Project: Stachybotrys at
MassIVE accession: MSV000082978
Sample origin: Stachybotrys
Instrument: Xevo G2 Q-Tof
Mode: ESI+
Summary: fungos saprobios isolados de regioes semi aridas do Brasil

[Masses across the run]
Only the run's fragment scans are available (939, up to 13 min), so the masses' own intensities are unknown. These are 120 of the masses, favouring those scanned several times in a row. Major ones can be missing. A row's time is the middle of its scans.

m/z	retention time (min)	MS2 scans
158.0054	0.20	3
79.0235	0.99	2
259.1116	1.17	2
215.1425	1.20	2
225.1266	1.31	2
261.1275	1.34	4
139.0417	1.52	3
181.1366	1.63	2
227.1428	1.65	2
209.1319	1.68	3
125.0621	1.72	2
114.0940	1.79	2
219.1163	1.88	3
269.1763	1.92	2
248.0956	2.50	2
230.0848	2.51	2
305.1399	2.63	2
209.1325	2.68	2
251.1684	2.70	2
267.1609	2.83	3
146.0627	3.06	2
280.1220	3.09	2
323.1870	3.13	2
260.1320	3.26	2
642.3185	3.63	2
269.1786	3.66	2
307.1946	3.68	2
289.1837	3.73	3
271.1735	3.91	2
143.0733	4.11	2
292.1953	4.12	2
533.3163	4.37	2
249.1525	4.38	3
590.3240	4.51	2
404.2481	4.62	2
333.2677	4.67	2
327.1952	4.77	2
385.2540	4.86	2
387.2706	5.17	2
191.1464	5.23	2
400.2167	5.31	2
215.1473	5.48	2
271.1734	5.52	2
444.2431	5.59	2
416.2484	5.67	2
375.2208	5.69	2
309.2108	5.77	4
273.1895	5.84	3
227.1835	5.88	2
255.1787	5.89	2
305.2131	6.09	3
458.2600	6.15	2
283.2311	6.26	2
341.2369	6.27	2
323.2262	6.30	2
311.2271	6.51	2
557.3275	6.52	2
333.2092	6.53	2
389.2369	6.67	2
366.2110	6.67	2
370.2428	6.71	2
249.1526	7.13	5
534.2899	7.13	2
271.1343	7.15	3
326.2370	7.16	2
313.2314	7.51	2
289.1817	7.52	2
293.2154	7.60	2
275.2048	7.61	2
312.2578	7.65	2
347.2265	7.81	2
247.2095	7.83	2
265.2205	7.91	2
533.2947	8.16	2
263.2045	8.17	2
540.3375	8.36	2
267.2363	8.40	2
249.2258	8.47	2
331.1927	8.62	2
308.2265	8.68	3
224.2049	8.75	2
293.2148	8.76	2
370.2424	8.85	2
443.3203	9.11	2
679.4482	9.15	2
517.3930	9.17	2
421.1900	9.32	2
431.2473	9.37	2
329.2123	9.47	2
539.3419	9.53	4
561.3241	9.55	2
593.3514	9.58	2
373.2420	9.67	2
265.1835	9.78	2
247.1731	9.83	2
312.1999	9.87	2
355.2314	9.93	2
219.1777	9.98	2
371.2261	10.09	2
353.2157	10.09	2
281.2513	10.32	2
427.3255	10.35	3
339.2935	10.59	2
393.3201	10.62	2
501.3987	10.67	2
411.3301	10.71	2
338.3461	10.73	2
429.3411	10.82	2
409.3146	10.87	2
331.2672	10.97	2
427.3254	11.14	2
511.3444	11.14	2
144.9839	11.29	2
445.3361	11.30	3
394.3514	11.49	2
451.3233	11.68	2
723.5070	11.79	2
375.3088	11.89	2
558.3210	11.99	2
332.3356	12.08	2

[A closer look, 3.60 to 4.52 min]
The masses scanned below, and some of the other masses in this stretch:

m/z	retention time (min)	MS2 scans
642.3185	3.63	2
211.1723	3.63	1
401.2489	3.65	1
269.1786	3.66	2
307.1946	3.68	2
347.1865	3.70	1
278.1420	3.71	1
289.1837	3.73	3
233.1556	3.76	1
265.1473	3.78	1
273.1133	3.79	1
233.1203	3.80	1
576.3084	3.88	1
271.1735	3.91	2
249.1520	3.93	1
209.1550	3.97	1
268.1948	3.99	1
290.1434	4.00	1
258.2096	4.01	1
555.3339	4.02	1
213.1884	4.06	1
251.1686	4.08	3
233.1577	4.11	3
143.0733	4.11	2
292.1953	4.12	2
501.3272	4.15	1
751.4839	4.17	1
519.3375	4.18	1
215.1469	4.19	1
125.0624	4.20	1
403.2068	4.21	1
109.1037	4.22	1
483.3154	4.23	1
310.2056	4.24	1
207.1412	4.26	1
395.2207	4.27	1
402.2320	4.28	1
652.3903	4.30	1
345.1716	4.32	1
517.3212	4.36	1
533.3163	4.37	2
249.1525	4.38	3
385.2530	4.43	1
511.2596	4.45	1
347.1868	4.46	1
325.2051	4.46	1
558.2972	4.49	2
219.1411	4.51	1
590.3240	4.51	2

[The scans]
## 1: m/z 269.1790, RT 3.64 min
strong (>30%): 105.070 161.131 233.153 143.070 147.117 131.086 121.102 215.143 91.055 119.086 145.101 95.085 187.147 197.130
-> Composition C15H25O4+; not identified further.
Peak assignments:
m/z 91.055 C7H7+
m/z 95.085 C7H11+
m/z 105.070 C8H9+
m/z 119.086 C9H11+
m/z 131.086 C10H11+
m/z 143.070 C7H11O3+
m/z 145.101 C11H13+
m/z 147.117 C11H15+
m/z 161.131 C12H17+
m/z 187.147 C14H19+
m/z 215.143 C15H19O+
m/z 233.153 C15H21O2+

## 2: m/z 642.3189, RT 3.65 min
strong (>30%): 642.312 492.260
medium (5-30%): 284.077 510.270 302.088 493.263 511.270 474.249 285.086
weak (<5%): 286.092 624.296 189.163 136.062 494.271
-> Best ion formula, uncertain: C31H48NO13+.
Peak assignments:
m/z 189.163 C14H21+
m/z 284.077 C12H14NO7+
m/z 286.092 C12H16NO7+
m/z 302.088 C12H16NO8+
m/z 474.249 C26H36NO7+
m/z 492.260 C26H38NO8+
m/z 510.270 C26H40NO9+
m/z 511.270 C30H39O7+
m/z 624.296 C31H46NO12+
m/z 642.312 precursor

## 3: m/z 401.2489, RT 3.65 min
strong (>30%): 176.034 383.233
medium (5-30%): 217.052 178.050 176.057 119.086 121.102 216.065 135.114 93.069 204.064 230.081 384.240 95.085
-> Likely formula C23H32N2O4 ([M+H]+, ion C23H33N2O4+).
Peak assignments:
m/z 93.069 C7H9+
m/z 95.085 C7H11+
m/z 119.086 C9H11+
m/z 176.034 C9H6NO3+
m/z 176.057 C9H8N2O2+•
m/z 178.050 C9H8NO3+
m/z 204.064 C11H10NO3+
m/z 216.065 C12H10NO3+
m/z 230.081 C13H12NO3+
m/z 383.233 C23H31N2O3+
m/z 384.240 C23H32N2O3+•

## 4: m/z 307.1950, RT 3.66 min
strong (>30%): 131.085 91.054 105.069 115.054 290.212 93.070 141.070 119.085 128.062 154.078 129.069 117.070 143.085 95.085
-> Level 4: C18H26O4 | [M+H]+.
Peak assignments:
m/z 91.054 C7H7+
m/z 93.070 C7H9+
m/z 95.085 C7H11+
m/z 105.069 C8H9+
m/z 115.054 C9H7+
m/z 117.070 C9H9+
m/z 119.085 C9H11+
m/z 128.062 C10H8+•
m/z 129.069 C10H9+
m/z 131.085 C10H11+
m/z 141.070 C11H9+
m/z 143.085 C11H11+
m/z 154.078 C12H10+•

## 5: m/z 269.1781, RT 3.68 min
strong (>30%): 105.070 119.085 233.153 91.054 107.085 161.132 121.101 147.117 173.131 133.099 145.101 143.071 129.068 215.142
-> Composition C15H25O4+; not identified further.
Peak assignments:
m/z 91.054 C7H7+
m/z 105.070 C8H9+
m/z 107.085 C8H11+
m/z 119.085 C9H11+
m/z 121.101 C9H13+
m/z 143.071 C7H11O3+
m/z 145.101 C11H13+
m/z 147.117 C11H15+
m/z 161.132 C12H17+
m/z 173.131 C13H17+
m/z 215.142 C15H19O+
m/z 233.153 C15H21O2+

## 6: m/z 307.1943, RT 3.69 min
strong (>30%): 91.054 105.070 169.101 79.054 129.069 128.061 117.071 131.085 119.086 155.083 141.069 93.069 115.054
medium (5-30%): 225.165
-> Best formula C18H26O4 as [M+H]+; not identified further.
Peak assignments:
m/z 79.054 C6H7+
m/z 91.054 C7H7+
m/z 93.069 C7H9+
m/z 105.070 C8H9+
m/z 115.054 C9H7+
m/z 117.071 C9H9+
m/z 119.086 C9H11+
m/z 128.061 C10H8+•
m/z 129.069 C10H9+
m/z 131.085 C10H11+
m/z 141.069 C11H9+
m/z 225.165 C17H21+

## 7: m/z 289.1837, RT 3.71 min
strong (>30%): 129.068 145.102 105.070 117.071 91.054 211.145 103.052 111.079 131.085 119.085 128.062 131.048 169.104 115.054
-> Best ion formula, uncertain: C18H25O3+. Much of the strong signal is not assigned to this ion.

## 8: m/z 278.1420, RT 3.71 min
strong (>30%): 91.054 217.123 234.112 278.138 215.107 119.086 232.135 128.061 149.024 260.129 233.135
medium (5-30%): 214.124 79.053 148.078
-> [M+H]+ of C15H19NO4; best candidate, uncertain: Pinthunamide, CC(=CC(=O)CC12C(=O)OC3(C)CCC1CC32)C(N)=O.
Structure candidates for C15H19NO4 [M+H]+, most likely first:
Pinthunamide, CC(=CC(=O)CC12C(=O)OC3(C)CCC1CC32)C(N)=O (0.52)
something else (0.48)
Peak assignments:
m/z 79.053 C6H7+
m/z 91.054 C7H7+
m/z 119.086 C9H11+
m/z 128.061 C10H8+•
m/z 215.107 C14H15O2+
m/z 217.123 C14H17O2+
m/z 234.112 C13H16NO3+
m/z 260.129 C15H18NO3+
m/z 278.138 precursor

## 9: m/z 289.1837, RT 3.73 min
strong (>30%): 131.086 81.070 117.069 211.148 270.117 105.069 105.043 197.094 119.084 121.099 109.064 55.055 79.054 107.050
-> Best ion formula, uncertain: C18H25O3+.

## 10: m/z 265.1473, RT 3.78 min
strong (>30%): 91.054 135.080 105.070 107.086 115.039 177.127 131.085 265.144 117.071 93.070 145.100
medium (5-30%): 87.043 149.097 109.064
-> Composition C15H21O4+; not identified further.
Peak assignments:
m/z 87.043 C4H7O2+
m/z 91.054 C7H7+
m/z 93.070 C7H9+
m/z 105.070 C8H9+
m/z 107.086 C8H11+
m/z 109.064 C7H9O+
m/z 115.039 C5H7O3+
m/z 131.085 C10H11+
m/z 135.080 C9H11O+
m/z 177.127 C12H17O+
m/z 265.144 precursor

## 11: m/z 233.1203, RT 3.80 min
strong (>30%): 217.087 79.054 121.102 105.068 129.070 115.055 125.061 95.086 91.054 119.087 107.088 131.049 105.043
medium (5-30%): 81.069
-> Best ion formula, uncertain: C14H17O3+.
Peak assignments:
m/z 79.054 C6H7+
m/z 81.069 C6H9+
m/z 91.054 C7H7+
m/z 95.086 C7H11+
m/z 115.055 C9H7+
m/z 121.102 C9H13+
m/z 125.061 C7H9O2+
m/z 129.070 C10H9+
m/z 131.049 C9H7O+
m/z 217.087 C13H13O3+

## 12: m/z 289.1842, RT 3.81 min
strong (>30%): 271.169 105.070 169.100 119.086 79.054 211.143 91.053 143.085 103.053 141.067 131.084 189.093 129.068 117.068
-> Best ion formula, uncertain: C18H25O3+. This scan alone may not settle the call.

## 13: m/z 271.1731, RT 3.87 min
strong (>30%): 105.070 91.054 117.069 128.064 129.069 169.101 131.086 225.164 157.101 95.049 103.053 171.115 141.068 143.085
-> Best ion formula, uncertain: C18H23O2+.
Structure candidates for C18H22O2 [M+H]+, most likely first:
Trenbolone, CC12C=CC3=C4CCC(=O)C=C4CCC3C1CCC2O (0.11)
something else (0.89)
Peak assignments:
m/z 91.054 C7H7+
m/z 95.049 C6H7O+
m/z 105.070 C8H9+
m/z 117.069 C9H9+
m/z 129.069 C10H9+
m/z 131.086 C10H11+
m/z 141.068 C11H9+
m/z 143.085 C11H11+
m/z 157.101 C12H13+
m/z 169.101 C13H13+
m/z 225.164 C17H21+

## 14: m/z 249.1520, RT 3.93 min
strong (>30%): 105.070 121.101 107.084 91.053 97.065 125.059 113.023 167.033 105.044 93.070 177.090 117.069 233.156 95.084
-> Composition C15H21O3+; not identified further.
Peak assignments:
m/z 91.053 C7H7+
m/z 93.070 C7H9+
m/z 95.084 C7H11+
m/z 97.065 C6H9O+
m/z 105.070 C8H9+
m/z 107.084 C8H11+
m/z 113.023 C5H5O3+
m/z 117.069 C9H9+
m/z 121.101 C9H13+
m/z 125.059 C7H9O2+
m/z 177.090 C11H13O2+

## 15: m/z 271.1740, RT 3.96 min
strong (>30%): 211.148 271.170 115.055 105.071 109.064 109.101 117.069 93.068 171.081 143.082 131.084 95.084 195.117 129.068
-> Low-mass fragments fit 109.101 C8H13+. Formula: undetermined. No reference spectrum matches.

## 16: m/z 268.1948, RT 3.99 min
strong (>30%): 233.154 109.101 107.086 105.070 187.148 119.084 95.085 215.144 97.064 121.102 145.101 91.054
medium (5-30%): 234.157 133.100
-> Likely formula C15H22O3 ([M+NH4]+, ion C15H26NO3+).
Peak assignments:
m/z 91.054 C7H7+
m/z 95.085 C7H11+
m/z 97.064 C6H9O+
m/z 105.070 C8H9+
m/z 107.086 C8H11+
m/z 109.101 C8H13+
m/z 119.084 C9H11+
m/z 121.102 C9H13+
m/z 133.100 C10H13+
m/z 145.101 C11H13+
m/z 187.148 C14H19+
m/z 215.144 C15H19O+
m/z 233.154 C15H21O2+

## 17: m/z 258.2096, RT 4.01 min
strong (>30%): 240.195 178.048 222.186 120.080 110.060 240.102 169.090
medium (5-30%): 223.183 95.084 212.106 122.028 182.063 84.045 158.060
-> Best ion formula, uncertain: C14H28NO3+. Much of the strong signal is not assigned to this ion.

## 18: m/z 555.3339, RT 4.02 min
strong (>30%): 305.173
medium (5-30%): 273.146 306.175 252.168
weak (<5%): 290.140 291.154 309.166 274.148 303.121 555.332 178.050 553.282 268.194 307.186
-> Best ion formula, uncertain: C31H48NaO7+.
Peak assignments:
m/z 273.146 C15H22NaO3+
m/z 309.166 C15H26NaO5+
m/z 555.332 precursor

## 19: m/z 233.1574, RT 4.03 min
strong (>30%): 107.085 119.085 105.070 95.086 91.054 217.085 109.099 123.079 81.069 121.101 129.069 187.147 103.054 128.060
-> Best ion formula, uncertain: C15H21O2+. This scan alone may not settle the call.
Peak assignments:
m/z 81.069 C6H9+
m/z 91.054 C7H7+
m/z 95.086 C7H11+
m/z 103.054 C8H7+
m/z 105.070 C8H9+
m/z 107.085 C8H11+
m/z 119.085 C9H11+
m/z 121.101 C9H13+
m/z 129.069 C10H9+
m/z 187.147 C14H19+

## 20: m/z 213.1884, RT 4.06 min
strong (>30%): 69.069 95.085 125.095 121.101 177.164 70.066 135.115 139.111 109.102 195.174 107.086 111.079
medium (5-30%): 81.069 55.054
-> Neutral losses: 2 H2O to 177.164. Formula: undetermined. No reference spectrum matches.

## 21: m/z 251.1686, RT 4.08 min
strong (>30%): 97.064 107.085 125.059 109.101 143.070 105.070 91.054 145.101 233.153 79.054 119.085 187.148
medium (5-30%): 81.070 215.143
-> Composition C15H23O3+; not identified further.
Peak assignments:
m/z 79.054 C6H7+
m/z 81.070 C6H9+
m/z 91.054 C7H7+
m/z 97.064 C6H9O+
m/z 105.070 C8H9+
m/z 107.085 C8H11+
m/z 109.101 C8H13+
m/z 119.085 C9H11+
m/z 125.059 C7H9O2+
m/z 143.070 C7H11O3+
m/z 145.101 C11H13+
m/z 187.148 C14H19+
m/z 215.143 C15H19O+
m/z 233.153 C15H21O2+

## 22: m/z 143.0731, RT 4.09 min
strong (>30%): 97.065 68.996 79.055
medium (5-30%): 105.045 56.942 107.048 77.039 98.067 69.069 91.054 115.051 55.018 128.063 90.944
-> Likely formula C7H10O3 ([M+H]+, ion C7H11O3+).
Peak assignments:
m/z 55.018 C3H3O+
m/z 68.996 C3HO2+
m/z 69.069 C5H9+
m/z 77.039 C6H5+
m/z 79.055 C6H7+
m/z 97.065 C6H9O+
m/z 107.048 C7H7O+

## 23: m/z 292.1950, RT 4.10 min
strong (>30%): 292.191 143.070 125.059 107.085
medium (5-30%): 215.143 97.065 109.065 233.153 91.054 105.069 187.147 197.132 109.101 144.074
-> Composition C17H26NO3+; not identified further.
Peak assignments:
m/z 91.054 C7H7+
m/z 97.065 C6H9O+
m/z 105.069 C8H9+
m/z 107.085 C8H11+
m/z 109.065 C7H9O+
m/z 109.101 C8H13+
m/z 125.059 C7H9O2+
m/z 143.070 C7H11O3+
m/z 187.147 C14H19+
m/z 197.132 C15H17+
m/z 215.143 C15H19O+
m/z 233.153 C15H21O2+
m/z 292.191 precursor

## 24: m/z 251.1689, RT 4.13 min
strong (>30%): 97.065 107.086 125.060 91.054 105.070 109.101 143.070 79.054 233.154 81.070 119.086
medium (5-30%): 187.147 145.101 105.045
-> Formula: undetermined. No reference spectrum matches.

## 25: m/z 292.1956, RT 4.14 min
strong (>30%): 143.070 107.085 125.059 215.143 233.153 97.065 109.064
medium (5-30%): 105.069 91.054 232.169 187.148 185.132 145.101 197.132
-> Composition C17H26NO3+; not identified further.
Peak assignments:
m/z 91.054 C7H7+
m/z 97.065 C6H9O+
m/z 105.069 C8H9+
m/z 107.085 C8H11+
m/z 109.064 C7H9O+
m/z 125.059 C7H9O2+
m/z 143.070 C7H11O3+
m/z 145.101 C11H13+
m/z 185.132 C14H17+
m/z 187.148 C14H19+
m/z 197.132 C15H17+
m/z 215.143 C15H19O+
m/z 232.169 C15H22NO+
m/z 233.153 C15H21O2+

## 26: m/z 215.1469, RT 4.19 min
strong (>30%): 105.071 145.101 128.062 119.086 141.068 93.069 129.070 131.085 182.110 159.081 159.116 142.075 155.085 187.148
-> Composition C15H19O+; not identified further.
Peak assignments:
m/z 93.069 C7H9+
m/z 105.071 C8H9+
m/z 119.086 C9H11+
m/z 128.062 C10H8+•
m/z 129.070 C10H9+
m/z 131.085 C10H11+
m/z 145.101 C11H13+
m/z 155.085 C12H11+
m/z 159.081 C11H11O+
m/z 159.116 C12H15+
m/z 187.148 C14H19+

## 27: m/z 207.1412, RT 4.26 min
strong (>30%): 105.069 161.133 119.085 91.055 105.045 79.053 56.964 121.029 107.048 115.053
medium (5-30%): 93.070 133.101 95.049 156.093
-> Best ion formula, uncertain: C13H19O2+.
Peak assignments:
m/z 79.053 C6H7+
m/z 91.055 C7H7+
m/z 93.070 C7H9+
m/z 95.049 C6H7O+
m/z 105.069 C8H9+
m/z 107.048 C7H7O+
m/z 119.085 C9H11+
m/z 121.029 C7H5O2+
m/z 133.101 C10H13+
m/z 156.093 C12H12+•
m/z 161.133 C12H17+

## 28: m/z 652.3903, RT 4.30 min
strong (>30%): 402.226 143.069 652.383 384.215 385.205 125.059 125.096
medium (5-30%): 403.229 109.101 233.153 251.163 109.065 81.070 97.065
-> Low-mass fragments fit 125.096 C8H13O+, 109.101 C8H13+, 81.070 C6H9+. Tentative formulas, best first: C38H54NO8+ 0.26. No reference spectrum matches.

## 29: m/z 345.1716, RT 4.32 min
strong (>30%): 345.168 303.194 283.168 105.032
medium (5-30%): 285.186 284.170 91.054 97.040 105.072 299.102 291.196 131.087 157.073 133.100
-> Best ion formula, uncertain: C20H25O5+.

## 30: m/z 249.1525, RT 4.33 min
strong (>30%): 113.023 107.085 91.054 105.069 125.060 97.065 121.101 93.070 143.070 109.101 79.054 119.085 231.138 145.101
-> Composition C15H21O3+; not identified further.
Peak assignments:
m/z 79.054 C6H7+
m/z 91.054 C7H7+
m/z 93.070 C7H9+
m/z 97.065 C6H9O+
m/z 105.069 C8H9+
m/z 107.085 C8H11+
m/z 109.101 C8H13+
m/z 113.023 C5H5O3+
m/z 119.085 C9H11+
m/z 121.101 C9H13+
m/z 125.060 C7H9O2+
m/z 143.070 C7H11O3+
m/z 145.101 C11H13+
m/z 231.138 C15H19O2+

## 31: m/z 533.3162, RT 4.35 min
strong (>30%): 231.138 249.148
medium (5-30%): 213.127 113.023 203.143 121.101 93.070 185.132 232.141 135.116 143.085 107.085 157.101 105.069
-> Composition C30H45O8+; not identified further.
Peak assignments:
m/z 93.070 C7H9+
m/z 105.069 C8H9+
m/z 107.085 C8H11+
m/z 113.023 C5H5O3+
m/z 121.101 C9H13+
m/z 135.116 C10H15+
m/z 143.085 C11H11+
m/z 157.101 C12H13+
m/z 185.132 C14H17+
m/z 203.143 C14H19O+
m/z 213.127 C15H17O+
m/z 231.138 C15H19O2+
m/z 249.148 C15H21O3+

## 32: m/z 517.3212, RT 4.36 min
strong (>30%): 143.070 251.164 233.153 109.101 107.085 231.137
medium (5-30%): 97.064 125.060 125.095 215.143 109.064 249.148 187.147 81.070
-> Best ion formula, uncertain: C30H45O7+.
Structure candidates for C30H44O7 [M+H]+, most likely first:
Galphimine B, COC(=O)C12CCC3(C)C4C=CC(=O)OCC4(C(C)O)CC(O)C3C1(C)CCC1(C)CC=C(C)CC12O (0.14)
something else (0.86)
Peak assignments:
m/z 81.070 C6H9+
m/z 97.064 C6H9O+
m/z 107.085 C8H11+
m/z 109.064 C7H9O+
m/z 109.101 C8H13+
m/z 125.060 C7H9O2+
m/z 125.095 C8H13O+
m/z 143.070 C7H11O3+
m/z 187.147 C14H19+
m/z 215.143 C15H19O+
m/z 231.137 C15H19O2+
m/z 233.153 C15H21O2+
m/z 249.148 C15H21O3+
m/z 251.164 C15H23O3+

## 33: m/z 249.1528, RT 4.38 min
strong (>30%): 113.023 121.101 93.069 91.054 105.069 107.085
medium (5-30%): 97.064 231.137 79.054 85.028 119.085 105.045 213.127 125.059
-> Composition C15H21O3+; not identified further.
Peak assignments:
m/z 79.054 C6H7+
m/z 85.028 C4H5O2+
m/z 91.054 C7H7+
m/z 93.069 C7H9+
m/z 97.064 C6H9O+
m/z 105.069 C8H9+
m/z 107.085 C8H11+
m/z 113.023 C5H5O3+
m/z 119.085 C9H11+
m/z 121.101 C9H13+
m/z 125.059 C7H9O2+
m/z 213.127 C15H17O+
m/z 231.137 C15H19O2+

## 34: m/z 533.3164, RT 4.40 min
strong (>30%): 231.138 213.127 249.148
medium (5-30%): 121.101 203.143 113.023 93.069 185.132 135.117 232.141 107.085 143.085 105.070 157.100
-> Composition C30H45O8+; not identified further.
Peak assignments:
m/z 93.069 C7H9+
m/z 105.070 C8H9+
m/z 107.085 C8H11+
m/z 113.023 C5H5O3+
m/z 121.101 C9H13+
m/z 135.117 C10H15+
m/z 143.085 C11H11+
m/z 157.100 C12H13+
m/z 185.132 C14H17+
m/z 203.143 C14H19O+
m/z 213.127 C15H17O+
m/z 231.138 C15H19O2+
m/z 249.148 C15H21O3+

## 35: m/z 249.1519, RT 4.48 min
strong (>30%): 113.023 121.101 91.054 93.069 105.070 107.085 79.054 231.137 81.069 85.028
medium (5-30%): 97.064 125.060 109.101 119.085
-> Composition C15H21O3+; not identified further.
Peak assignments:
m/z 79.054 C6H7+
m/z 81.069 C6H9+
m/z 85.028 C4H5O2+
m/z 91.054 C7H7+
m/z 93.069 C7H9+
m/z 97.064 C6H9O+
m/z 105.070 C8H9+
m/z 107.085 C8H11+
m/z 109.101 C8H13+
m/z 113.023 C5H5O3+
m/z 119.085 C9H11+
m/z 121.101 C9H13+
m/z 125.060 C7H9O2+
m/z 231.137 C15H19O2+

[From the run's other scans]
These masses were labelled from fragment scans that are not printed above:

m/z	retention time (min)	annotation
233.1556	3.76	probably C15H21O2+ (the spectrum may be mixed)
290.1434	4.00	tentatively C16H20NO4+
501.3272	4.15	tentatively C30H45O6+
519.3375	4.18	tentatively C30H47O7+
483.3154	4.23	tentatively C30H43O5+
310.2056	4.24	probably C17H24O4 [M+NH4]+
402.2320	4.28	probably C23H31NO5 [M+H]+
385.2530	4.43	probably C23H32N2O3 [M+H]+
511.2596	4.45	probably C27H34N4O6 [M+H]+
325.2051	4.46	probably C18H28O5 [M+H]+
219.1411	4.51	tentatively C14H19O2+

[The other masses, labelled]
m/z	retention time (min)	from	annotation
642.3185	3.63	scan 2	tentatively C31H48NO13+
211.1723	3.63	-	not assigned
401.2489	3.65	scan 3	probably C23H32N2O4 [M+H]+
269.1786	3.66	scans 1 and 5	C15H25O4+
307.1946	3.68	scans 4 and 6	probably C18H26O4 [M+H]+
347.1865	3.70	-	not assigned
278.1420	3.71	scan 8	tentatively Pinthunamide, C15H19NO4 [M+H]+
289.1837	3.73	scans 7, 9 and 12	tentatively C18H25O3+ (the spectrum may be mixed)
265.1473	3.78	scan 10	C15H21O4+
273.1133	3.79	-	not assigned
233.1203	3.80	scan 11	tentatively C14H17O3+
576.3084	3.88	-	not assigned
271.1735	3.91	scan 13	tentatively C18H23O2+
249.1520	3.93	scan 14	C15H21O3+
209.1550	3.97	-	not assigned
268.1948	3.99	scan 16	probably C15H22O3 [M+NH4]+
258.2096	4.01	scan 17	tentatively C14H28NO3+ (the spectrum may be mixed)
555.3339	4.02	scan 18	tentatively C31H48NaO7+
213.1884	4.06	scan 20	not assigned
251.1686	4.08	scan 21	C15H23O3+
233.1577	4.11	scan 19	tentatively C15H21O2+
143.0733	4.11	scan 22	probably C7H10O3 [M+H]+
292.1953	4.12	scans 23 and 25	C17H26NO3+
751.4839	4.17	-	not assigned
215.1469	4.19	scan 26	C15H19O+
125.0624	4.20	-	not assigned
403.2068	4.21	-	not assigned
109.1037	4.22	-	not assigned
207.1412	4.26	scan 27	tentatively C13H19O2+
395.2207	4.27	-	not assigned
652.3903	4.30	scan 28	not assigned
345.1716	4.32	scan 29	tentatively C20H25O5+
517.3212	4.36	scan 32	tentatively C30H45O7+
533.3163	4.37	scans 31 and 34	C30H45O8+
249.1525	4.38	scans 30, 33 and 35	C15H21O3+
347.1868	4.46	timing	probably [M+Na]+ of the molecule that gives 325.2051 (C18H28O5)
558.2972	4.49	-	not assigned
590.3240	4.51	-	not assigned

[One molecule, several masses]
- At 4.46 min, 2 masses probably come from one molecule, C18H28O5: 325.2051 [M+H]+ and 347.1868 [M+Na]+.